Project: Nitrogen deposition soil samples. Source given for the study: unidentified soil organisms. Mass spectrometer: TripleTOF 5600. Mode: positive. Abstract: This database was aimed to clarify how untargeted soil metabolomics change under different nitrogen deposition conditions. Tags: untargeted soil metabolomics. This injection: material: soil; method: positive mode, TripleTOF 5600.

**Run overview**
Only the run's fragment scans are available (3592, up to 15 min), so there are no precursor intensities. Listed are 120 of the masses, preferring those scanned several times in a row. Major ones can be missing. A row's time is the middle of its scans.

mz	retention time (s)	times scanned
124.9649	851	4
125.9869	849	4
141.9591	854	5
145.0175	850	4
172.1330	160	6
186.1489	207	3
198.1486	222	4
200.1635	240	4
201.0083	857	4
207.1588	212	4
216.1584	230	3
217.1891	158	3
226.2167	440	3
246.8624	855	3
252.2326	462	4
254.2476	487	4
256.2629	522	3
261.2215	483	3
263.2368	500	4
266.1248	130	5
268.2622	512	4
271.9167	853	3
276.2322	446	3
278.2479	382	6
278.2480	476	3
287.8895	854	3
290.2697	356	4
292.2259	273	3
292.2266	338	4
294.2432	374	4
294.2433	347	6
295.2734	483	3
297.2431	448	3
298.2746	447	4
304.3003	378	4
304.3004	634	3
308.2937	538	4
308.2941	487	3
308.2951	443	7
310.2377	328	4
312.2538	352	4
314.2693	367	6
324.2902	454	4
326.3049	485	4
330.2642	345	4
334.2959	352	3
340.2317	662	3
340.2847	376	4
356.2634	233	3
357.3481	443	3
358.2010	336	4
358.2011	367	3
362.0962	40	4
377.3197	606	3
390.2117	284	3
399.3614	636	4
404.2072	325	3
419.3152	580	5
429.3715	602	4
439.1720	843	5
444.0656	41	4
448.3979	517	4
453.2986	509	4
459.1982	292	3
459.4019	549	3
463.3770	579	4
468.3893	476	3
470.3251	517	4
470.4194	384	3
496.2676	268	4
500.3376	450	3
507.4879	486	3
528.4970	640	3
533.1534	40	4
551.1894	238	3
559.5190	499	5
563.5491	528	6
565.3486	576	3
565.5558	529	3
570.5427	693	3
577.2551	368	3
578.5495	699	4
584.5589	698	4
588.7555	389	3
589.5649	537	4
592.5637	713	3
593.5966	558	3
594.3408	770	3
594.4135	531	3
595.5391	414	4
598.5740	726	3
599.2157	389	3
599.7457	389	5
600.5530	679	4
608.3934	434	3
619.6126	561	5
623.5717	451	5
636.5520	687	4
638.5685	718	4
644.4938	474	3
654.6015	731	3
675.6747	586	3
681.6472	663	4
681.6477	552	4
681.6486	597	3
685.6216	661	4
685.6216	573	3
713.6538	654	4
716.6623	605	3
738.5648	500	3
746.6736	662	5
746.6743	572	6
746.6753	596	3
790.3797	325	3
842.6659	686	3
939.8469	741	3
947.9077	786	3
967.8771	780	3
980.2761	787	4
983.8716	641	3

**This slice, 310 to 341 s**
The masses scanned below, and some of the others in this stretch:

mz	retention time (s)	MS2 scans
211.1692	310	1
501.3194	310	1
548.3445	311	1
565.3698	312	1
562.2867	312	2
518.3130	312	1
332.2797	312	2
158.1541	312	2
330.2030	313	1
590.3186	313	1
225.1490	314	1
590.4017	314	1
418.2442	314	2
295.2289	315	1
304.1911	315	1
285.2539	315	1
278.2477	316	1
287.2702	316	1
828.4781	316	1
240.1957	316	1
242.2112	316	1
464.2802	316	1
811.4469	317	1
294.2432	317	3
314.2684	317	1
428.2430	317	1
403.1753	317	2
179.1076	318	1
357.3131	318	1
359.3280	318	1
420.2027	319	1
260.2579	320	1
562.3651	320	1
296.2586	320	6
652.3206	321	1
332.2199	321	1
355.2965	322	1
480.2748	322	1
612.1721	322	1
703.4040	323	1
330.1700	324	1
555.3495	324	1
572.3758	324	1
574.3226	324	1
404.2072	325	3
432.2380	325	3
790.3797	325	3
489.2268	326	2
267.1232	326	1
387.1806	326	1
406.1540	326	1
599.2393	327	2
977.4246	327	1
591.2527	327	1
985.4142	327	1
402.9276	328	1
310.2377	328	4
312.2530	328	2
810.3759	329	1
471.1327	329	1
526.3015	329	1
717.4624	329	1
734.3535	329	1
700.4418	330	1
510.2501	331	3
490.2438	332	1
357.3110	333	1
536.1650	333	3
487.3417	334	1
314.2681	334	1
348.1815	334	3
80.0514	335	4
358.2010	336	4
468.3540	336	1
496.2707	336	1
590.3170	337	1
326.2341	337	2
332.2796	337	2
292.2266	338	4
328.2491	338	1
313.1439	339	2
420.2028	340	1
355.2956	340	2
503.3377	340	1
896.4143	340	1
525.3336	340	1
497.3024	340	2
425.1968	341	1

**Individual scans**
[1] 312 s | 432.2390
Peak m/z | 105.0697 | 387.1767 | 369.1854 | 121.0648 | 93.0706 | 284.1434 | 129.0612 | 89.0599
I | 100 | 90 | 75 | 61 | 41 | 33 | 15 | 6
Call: Tentative composition C24H34NO6+. This scan alone may not settle the call.
Peak assignments:
  93.0706 C7H9+
  105.0697 C8H9+
  121.0648 C8H9O+
  284.1434 C21H18N+
  387.1767 C22H27O6+ (loss of C2H7N)

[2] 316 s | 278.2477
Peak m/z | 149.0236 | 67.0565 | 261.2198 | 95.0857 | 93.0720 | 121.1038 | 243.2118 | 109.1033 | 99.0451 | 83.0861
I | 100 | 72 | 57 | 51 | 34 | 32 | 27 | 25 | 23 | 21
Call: Ion formula C18H32NO+; adduct and structure open. Some main peaks are unassigned, so the spectrum may be mixed.

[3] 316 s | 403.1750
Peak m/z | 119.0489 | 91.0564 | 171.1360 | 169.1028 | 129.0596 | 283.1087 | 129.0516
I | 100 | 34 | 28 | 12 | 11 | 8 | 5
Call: Ion C22H27O7+, likely [M+H]+ of C22H26O7; structure open. This scan alone may not settle the call.
Candidates for C22H26O7 [M+H]+, with the chance of each:
  Cc1ccc(C2OC3COC(c4ccc(CO)cc4)OC3C(C(O)CO)O2)cc1 (in silico), p=5%
  Cc1ccc(C2OCC3OC(c4ccc(CO)cc4)OC(C(O)CO)C3O2)cc1 (in silico), p=3%
  Cc1ccc(C(=O)OCC(O)C(O)C(O)C2COC(c3ccc(C)cc3)O2)cc1 (in silico), p=3%
  not listed, p=89%
Peak assignments:
  119.0489 C8H7O+
  169.1028 C13H13+

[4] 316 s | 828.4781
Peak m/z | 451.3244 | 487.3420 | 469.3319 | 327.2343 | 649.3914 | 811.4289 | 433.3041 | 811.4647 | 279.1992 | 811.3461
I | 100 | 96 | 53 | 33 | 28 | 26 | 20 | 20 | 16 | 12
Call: Tentative composition C42H70NO15+.
Peak assignments:
  327.2343 C22H31O2+
  469.3319 C30H45O4+
  487.3420 C30H47O5+
  649.3914 C36H57O10+

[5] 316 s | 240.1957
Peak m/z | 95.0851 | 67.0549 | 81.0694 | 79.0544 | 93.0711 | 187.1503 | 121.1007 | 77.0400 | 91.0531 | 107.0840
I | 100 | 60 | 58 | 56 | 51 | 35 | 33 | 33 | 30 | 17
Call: Ion formula C14H26NO2+; adduct and structure open.
Peak assignments:
  67.0549 C5H7+
  77.0400 C6H5+
  79.0544 C6H7+
  81.0694 C6H9+
  91.0531 C7H7+
  93.0711 C7H9+
  95.0851 C7H11+
  121.1007 C9H13+

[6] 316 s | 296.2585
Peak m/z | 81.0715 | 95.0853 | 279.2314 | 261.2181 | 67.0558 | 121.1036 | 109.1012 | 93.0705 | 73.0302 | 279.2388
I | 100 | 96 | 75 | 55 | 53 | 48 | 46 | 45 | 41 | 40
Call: Ion formula C18H34NO2+; adduct and structure open.
Peak assignments:
  93.0705 C7H9+
  95.0853 C7H11+
  109.1012 C8H13+
  279.2314 C18H31O2+ (loss of NH3)

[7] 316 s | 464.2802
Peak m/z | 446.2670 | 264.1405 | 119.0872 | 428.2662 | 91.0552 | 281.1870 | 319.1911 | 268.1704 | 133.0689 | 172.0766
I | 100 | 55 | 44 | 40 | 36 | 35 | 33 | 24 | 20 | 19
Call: Tentative composition C29H38NO4+.
Candidates, with the chance of each:
  Dihydrocytochalasin B, C=C1C(C)C2C(Cc3ccccc3)NC(=O)C23OC(=O)CCC(O)CCCC(C)CC=CC3C1O as [M+H-H2O]+, p=20%
  Deoxaphomin, C=C1C(C)C2C(Cc3ccccc3)NC(=O)C23C(=O)C=CC(O)CCCC(C)CC=CC3C1O as [M+H]+, p=11%
  C=C1C(C)C2C(Cc3ccccc3)NC(=O)C2(O)C(C=CCC(C)CCCC2CCC(=O)O2)C1O as [M+H-H2O]+, p=7%
  Deoxaphomin B, CC1=C(C)C2C(Cc3ccccc3)NC(=O)C23C(=O)C=CC(O)CCCC(C)CC=CC3C1O as [M+H]+, p=6%
  not listed, p=56%
Peak assignments:
  91.0552 C7H7+
  172.0766 C11H10NO+
  264.1405 C18H18NO+
  268.1704 C18H22NO+
  319.1911 C19H27O4+
  446.2670 C29H36NO3+ (loss of H2O)

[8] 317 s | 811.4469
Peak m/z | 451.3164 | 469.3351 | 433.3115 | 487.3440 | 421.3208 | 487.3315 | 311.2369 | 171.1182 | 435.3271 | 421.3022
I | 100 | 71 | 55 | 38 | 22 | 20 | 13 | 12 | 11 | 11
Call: Tentative composition C42H67O15+.
Peak assignments:
  171.1182 C13H15+
  311.2369 C22H31O+
  433.3115 C30H41O2+
  435.3271 C30H43O2+
  487.3440 C30H47O5+

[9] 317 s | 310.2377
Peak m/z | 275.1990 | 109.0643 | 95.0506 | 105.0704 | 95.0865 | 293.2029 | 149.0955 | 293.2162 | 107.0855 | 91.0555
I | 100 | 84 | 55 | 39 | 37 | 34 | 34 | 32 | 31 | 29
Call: Tentative composition C18H32NO3+. This scan alone may not settle the call.
Peak assignments:
  91.0555 C7H7+
  95.0506 C6H7O+
  95.0865 C7H11+
  105.0704 C8H9+
  107.0855 C8H11+
  109.0643 C7H9O+
  149.0955 C10H13O+
  275.1990 C18H27O2+ (loss of H2O + NH3)

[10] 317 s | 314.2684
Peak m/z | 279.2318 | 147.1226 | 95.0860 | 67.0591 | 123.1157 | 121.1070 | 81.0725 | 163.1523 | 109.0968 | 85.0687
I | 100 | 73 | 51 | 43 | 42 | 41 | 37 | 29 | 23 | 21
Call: Ion formula C18H36NO3+; adduct and structure open. Some main peaks are unassigned, so the spectrum may be mixed.

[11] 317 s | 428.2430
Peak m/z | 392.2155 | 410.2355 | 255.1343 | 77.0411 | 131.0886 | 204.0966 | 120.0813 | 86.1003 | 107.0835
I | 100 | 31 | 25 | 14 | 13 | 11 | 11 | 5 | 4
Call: Neutral losses: H2O to 410.2355. Fragments with one fitting formula: 120.0813 C8H10N+.

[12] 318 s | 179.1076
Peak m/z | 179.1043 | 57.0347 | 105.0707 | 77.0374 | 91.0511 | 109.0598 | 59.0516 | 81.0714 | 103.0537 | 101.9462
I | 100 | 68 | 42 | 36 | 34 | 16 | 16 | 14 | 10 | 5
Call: Fragments with one fitting formula: 105.0707 C8H9+, 81.0714 C6H9+, 57.0347 C3H5O+. Ranked ion formulas (unconfirmed): C11H15O2+ 0.44.

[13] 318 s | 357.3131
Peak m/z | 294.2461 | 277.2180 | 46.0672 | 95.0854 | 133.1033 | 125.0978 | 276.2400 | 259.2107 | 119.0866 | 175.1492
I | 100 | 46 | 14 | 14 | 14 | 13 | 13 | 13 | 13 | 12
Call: Fragments with one fitting formula: 119.0866 C9H11+.

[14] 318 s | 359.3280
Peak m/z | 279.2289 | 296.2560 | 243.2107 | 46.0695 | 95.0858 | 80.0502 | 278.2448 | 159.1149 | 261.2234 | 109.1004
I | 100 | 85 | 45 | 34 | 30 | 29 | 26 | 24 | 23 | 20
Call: Fragments with one fitting formula: 95.0858 C7H11+, 80.0502 C5H6N+.

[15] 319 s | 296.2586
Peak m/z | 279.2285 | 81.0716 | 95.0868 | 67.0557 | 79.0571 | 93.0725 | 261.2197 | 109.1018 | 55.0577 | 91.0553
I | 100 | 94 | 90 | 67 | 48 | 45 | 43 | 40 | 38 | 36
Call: Ion formula C18H34NO2+; adduct and structure open.
Peak assignments:
  67.0557 C5H7+
  91.0553 C7H7+
  95.0868 C7H11+
  109.1018 C8H13+
  261.2197 C18H29O+ (loss of H2O + NH3)

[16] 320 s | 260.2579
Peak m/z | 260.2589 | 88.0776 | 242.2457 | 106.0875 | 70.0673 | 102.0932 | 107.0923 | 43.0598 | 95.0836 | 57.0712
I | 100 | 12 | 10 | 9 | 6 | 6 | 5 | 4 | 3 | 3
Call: Fragments with one fitting formula: 106.0875 C4H12NO2+, 57.0712 C4H9+.

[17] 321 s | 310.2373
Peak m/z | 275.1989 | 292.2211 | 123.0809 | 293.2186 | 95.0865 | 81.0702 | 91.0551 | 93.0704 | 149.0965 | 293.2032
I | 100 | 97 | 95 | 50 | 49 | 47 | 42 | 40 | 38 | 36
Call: Tentative composition C18H32NO3+.
Peak assignments:
  81.0702 C6H9+
  91.0551 C7H7+
  93.0704 C7H9+
  95.0865 C7H11+
  123.0809 C8H11O+
  149.0965 C10H13O+
  275.1989 C18H27O2+ (loss of H2O + NH3)

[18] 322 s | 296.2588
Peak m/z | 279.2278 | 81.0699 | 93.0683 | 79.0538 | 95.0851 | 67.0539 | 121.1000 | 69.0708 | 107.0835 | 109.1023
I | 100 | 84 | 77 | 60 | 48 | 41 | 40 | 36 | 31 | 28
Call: Ion formula C18H34NO2+; adduct and structure open.
Peak assignments:
  67.0539 C5H7+
  69.0708 C5H9+
  79.0538 C6H7+
  81.0699 C6H9+
  95.0851 C7H11+
  109.1023 C8H13+
  121.1000 C9H13+

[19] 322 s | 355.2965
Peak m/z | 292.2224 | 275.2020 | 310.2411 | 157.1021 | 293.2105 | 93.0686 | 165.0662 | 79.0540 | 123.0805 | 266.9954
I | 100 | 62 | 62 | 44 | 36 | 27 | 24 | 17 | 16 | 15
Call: Neutral losses: C2H7N to 310.2411.

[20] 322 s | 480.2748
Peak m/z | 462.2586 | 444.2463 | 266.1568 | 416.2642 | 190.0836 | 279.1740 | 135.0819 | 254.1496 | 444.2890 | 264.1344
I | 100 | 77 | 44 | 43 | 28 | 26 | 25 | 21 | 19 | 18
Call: Ion C29H38NO5+, likely [M+H]+ of C29H37NO5; structure open.

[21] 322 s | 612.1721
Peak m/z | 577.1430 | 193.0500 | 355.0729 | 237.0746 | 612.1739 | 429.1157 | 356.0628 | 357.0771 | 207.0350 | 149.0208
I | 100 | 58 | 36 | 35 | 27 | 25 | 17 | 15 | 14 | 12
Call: Tentative composition C30H30NO13+.
Peak assignments:
  193.0500 C10H9O4+
  237.0746 C12H13O5+
  356.0628 C14H14NO10+
  357.0771 C22H13O5+
  612.1739 C30H30NO13+ precursor

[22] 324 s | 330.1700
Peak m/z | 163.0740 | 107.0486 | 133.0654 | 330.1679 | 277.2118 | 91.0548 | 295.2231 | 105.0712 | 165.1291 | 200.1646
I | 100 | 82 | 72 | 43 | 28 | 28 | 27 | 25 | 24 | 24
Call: [M+NH4]+ of C19H20O4; probably c1cc(OCC2CO2)ccc1Cc1ccc(OCC2CO2)cc1 or a near isomer.
Candidates for C19H20O4 [M+NH4]+, with the chance of each:
  c1cc(OCC2CO2)ccc1Cc1ccc(OCC2CO2)cc1, p=42%
  c1ccc(OCC2CO2)c(Cc2ccccc2OCC2CO2)c1, p=4%
  not listed, p=54%
Peak assignments:
  91.0548 C7H7+
  105.0712 C8H9+
  107.0486 C7H7O+
  133.0654 C9H9O+
  163.0740 C10H11O2+
  330.1679 C19H24NO4+ precursor

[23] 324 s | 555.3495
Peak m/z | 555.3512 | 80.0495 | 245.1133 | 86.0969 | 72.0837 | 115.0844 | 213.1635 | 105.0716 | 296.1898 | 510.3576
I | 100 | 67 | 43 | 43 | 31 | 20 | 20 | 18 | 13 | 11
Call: Fragments with one fitting formula: 86.0969 C5H12N+, 80.0495 C5H6N+. Often a marker: 86.0969 (leucine or isoleucine immonium); isomers are possible.

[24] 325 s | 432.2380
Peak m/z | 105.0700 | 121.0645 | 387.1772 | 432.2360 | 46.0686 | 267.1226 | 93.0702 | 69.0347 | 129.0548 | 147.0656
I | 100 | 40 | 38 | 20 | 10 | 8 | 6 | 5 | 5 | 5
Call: Tentative composition C24H34NO6+.
Peak assignments:
  69.0347 C4H5O+
  93.0702 C7H9+
  105.0700 C8H9+
  121.0645 C8H9O+
  129.0548 C6H9O3+
  147.0656 C6H11O4+
  267.1226 C14H19O5+
  387.1772 C22H27O6+ (loss of C2H7N)
  432.2360 C24H34NO6+ precursor

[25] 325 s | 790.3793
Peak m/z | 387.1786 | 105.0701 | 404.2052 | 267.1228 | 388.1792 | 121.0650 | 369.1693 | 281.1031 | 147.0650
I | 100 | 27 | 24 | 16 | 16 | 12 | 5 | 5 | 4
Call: Ion C44H56NO12+, likely [2M+NH4]+ of C22H26O6; structure open. Another ion of the same compound would help confirm this.
Peak assignments:
  105.0701 C8H9+
  121.0650 C8H9O+
  147.0650 C6H11O4+
  267.1228 C14H19O5+
  281.1031 C14H17O6+
  369.1693 C22H25O5+
  387.1786 C22H27O6+
  404.2052 C22H30NO6+

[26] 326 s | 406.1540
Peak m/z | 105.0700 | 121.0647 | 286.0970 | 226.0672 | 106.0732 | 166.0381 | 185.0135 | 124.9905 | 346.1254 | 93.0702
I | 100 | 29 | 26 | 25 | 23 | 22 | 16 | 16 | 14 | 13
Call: Fragments with one fitting formula: 105.0700 C8H9+, 93.0702 C7H9+.

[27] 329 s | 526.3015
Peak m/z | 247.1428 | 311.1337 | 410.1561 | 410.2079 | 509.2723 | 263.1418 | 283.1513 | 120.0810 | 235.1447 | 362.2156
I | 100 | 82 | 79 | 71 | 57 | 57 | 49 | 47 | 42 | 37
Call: Tentative composition C28H40N5O5+.
Candidates for C28H39N5O5 [M+H]+, with the chance of each:
  Bilaid B1, CC(C)C(NC(=O)C(N)Cc1ccccc1)C(=O)NC(C(=O)NC(Cc1ccc(O)cc1)C(N)=O)C(C)C, p=18%
  Bilaid C1, CC(C)C(NC(=O)C(N)Cc1ccc(O)cc1)C(=O)NC(C(=O)NC(Cc1ccccc1)C(N)=O)C(C)C, p=5%
  not listed, p=77%
Peak assignments:
  120.0810 C8H10N+
  235.1447 C13H19N2O2+
  311.1337 C13H19N4O5+
  362.2156 C18H28N5O3+
  410.2079 C23H28N3O4+
  509.2723 C28H37N4O5+ (loss of NH3)

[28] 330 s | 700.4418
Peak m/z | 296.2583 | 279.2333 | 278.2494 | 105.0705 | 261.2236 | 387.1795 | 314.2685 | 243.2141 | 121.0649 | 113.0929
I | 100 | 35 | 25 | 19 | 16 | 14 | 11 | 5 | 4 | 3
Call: Fragments with one fitting formula: 105.0705 C8H9+. Ranked ion formulas (unconfirmed): C35H67NNaO9S+ 0.10.

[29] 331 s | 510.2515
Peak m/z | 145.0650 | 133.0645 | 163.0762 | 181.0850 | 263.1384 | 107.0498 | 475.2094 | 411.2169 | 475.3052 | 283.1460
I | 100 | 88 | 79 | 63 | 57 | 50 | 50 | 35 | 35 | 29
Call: Tentative composition C29H36NO7+. This scan alone may not settle the call.
Peak assignments:
  107.0498 C7H7O+
  133.0645 C9H9O+
  145.0650 C10H9O+
  163.0762 C10H11O2+
  181.0850 C10H13O3+
  283.1460 C22H19+
  411.2169 C25H31O5+ (loss of C4H5NO2)
  475.2094 C29H31O6+ (loss of H2O + NH3)

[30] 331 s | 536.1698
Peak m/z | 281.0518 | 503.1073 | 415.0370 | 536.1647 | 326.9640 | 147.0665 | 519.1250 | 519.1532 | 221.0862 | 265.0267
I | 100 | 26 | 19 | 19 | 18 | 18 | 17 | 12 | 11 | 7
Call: Reads as siloxane background ion.

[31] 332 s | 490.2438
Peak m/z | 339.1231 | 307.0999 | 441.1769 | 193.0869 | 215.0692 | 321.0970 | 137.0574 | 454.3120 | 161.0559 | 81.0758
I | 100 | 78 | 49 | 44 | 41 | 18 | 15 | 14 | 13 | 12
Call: Ion formula C26H36NO8+; adduct and structure open. This scan alone may not settle the call. Some main peaks are unassigned, so the spectrum may be mixed.

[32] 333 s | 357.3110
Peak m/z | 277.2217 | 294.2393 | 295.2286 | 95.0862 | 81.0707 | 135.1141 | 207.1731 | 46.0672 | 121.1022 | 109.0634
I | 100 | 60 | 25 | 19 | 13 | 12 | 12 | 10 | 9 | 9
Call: Fragments with one fitting formula: 121.1022 C9H13+, 95.0862 C7H11+, 81.0707 C6H9+.

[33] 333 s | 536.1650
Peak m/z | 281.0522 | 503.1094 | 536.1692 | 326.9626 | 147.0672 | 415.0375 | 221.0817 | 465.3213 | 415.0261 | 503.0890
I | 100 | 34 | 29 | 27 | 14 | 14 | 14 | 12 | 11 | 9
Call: Reads as siloxane background ion.

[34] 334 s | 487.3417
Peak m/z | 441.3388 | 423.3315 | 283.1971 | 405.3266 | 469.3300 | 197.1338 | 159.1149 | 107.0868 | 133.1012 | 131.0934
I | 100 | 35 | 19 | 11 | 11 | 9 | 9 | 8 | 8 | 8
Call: Ion C30H47O5+, likely [M+H]+ of C30H46O5; structure open.
Peak assignments:
  107.0868 C8H11+
  133.1012 C10H13+
  197.1338 C15H17+
  441.3388 C29H45O3+ (loss of CH2O2)
  469.3300 C30H45O4+ (loss of H2O)

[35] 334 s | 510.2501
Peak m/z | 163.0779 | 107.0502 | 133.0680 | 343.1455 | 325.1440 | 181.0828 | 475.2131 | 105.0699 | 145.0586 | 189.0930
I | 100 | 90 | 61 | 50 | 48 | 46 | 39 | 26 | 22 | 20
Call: Ion formula C29H36NO7+; adduct and structure open. This scan alone may not settle the call.

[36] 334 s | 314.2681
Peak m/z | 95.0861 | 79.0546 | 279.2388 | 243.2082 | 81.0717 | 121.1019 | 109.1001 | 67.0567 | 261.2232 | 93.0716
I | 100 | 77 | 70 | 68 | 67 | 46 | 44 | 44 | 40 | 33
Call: Tentative composition C18H36NO3+. Some main peaks are unassigned, so the spectrum may be mixed.

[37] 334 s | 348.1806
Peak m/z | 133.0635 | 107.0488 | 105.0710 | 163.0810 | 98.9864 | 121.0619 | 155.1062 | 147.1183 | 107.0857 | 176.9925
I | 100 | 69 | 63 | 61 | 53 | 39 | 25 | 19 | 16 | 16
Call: Ion C19H26NO5+, likely [M+NH4]+ of C19H22O5; structure open. This scan alone may not settle the call.
Peak assignments:
  105.0710 C8H9+
  107.0488 C7H7O+
  107.0857 C8H11+
  133.0635 C9H9O+
  147.1183 C11H15+
  155.1062 C9H15O2+

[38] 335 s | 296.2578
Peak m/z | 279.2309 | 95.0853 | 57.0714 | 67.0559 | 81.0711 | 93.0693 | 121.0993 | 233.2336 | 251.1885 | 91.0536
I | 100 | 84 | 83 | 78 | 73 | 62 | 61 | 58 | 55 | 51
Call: Tentative composition C18H34NO2+.
Peak assignments:
  57.0714 C4H9+
  81.0711 C6H9+
  91.0536 C7H7+
  93.0693 C7H9+
  95.0853 C7H11+
  279.2309 C18H31O2+ (loss of NH3)

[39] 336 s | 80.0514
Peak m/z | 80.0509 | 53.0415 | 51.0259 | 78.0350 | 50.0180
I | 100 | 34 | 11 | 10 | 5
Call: Ion formula C5H6N+; adduct and structure open.

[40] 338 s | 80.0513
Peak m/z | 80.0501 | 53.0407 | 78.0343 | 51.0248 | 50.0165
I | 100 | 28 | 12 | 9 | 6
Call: Ion formula C5H6N+; adduct and structure open.

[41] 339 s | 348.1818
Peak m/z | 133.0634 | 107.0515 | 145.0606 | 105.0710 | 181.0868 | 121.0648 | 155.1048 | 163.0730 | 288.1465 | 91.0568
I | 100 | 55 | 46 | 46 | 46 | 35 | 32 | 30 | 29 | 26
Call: Ion C19H26NO5+, likely [M+NH4]+ of C19H22O5; structure open.
Candidates for C19H22O5 [M+NH4]+, with the chance of each:
  OCC(O)COc1ccc(Cc2ccc(OCC3CO3)cc2)cc1, p=9%
  OCC(O)COc1ccccc1Cc1ccccc1OCC1CO1, p=6%
  OCC(O)COc1ccccc1Cc1ccc(OCC2CO2)cc1, p=5%
  not listed, p=80%
Peak assignments:
  105.0710 C8H9+
  121.0648 C8H9O+
  133.0634 C9H9O+
  181.0868 C10H13O3+

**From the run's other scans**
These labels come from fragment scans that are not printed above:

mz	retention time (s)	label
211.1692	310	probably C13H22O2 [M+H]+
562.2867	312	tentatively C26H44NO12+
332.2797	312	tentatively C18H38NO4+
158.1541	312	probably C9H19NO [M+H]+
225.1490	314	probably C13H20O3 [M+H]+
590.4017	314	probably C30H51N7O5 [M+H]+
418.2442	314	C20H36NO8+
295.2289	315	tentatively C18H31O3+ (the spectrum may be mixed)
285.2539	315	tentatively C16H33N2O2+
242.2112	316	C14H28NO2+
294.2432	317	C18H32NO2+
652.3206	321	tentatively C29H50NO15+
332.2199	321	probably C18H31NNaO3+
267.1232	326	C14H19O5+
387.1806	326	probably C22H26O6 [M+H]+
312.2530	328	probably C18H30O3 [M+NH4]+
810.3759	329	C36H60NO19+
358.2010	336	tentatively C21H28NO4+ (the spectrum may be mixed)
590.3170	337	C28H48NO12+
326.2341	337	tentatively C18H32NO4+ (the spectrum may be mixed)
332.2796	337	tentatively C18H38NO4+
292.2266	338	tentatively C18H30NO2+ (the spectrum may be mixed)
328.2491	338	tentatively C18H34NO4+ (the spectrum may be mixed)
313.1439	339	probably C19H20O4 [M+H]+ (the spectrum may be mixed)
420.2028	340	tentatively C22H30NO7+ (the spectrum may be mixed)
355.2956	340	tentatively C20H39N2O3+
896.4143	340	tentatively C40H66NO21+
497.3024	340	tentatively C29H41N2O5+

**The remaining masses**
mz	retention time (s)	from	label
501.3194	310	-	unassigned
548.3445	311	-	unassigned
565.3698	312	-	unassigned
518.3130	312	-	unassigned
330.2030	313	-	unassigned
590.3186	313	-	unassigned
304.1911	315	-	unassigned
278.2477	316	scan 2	probably C18H32NO+ (the spectrum may be mixed)
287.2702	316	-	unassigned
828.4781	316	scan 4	tentatively C42H70NO15+
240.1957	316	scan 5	C14H26NO2+
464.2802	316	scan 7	tentatively C29H38NO4+
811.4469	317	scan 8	tentatively C42H67O15+
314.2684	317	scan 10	probably C18H36NO3+ (the spectrum may be mixed)
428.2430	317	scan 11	unassigned
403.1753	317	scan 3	probably C22H26O7 [M+H]+
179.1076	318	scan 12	unassigned
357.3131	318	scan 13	unassigned
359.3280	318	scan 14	unassigned
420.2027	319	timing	probably [M+NH4]+ of the molecule that gives 403.1753 (C22H26O7)
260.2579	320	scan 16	unassigned
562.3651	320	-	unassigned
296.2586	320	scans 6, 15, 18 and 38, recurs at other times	C18H34NO2+ (perhaps background, or a peak's tail)
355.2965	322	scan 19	unassigned
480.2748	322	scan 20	probably C29H37NO5 [M+H]+
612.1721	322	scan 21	tentatively C30H30NO13+
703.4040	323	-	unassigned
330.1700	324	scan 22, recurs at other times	likely c1cc(OCC2CO2)ccc1Cc1ccc(OCC2CO2)cc1 or an isomer, C19H20O4 [M+NH4]+, usually a lab contaminant (perhaps background, or a peak's tail)
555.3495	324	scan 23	unassigned
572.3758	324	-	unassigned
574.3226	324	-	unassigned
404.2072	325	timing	probably [M+NH4]+ of the molecule that gives 387.1806 (C22H26O6)
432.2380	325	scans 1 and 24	tentatively C24H34NO6+
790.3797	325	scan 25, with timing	probably [2M+NH4]+ of the molecule that gives 387.1806 (C22H26O6)
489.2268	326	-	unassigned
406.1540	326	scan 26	unassigned
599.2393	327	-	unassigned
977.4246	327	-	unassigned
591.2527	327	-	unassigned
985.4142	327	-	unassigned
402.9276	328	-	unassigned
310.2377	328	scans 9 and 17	tentatively C18H32NO3+
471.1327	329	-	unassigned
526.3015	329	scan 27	tentatively C28H40N5O5+
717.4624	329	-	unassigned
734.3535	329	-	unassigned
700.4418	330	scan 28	unassigned
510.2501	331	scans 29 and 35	tentatively C29H36NO7+
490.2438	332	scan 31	probably C26H36NO8+ (the spectrum may be mixed)
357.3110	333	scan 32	unassigned
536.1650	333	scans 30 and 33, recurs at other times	probably a siloxane background ion (perhaps background, or a peak's tail)
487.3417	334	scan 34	probably C30H46O5 [M+H]+
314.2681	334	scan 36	tentatively C18H36NO3+ (the spectrum may be mixed)
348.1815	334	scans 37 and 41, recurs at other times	probably C19H22O5 [M+NH4]+ (perhaps background, or a peak's tail)
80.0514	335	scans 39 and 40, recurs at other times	probably C5H6N+ (perhaps background, or a peak's tail)
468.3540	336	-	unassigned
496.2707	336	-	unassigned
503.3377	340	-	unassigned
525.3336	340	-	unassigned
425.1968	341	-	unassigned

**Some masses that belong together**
- At 317 s, 2 masses probably come from one molecule, C22H26O7: 403.1753 [M+H]+ and 420.2027 [M+NH4]+.
- At 326 s, 3 masses probably come from one molecule, C22H26O6: 387.1806 [M+H]+, 404.2072 [M+NH4]+ and 790.3797 [2M+NH4]+.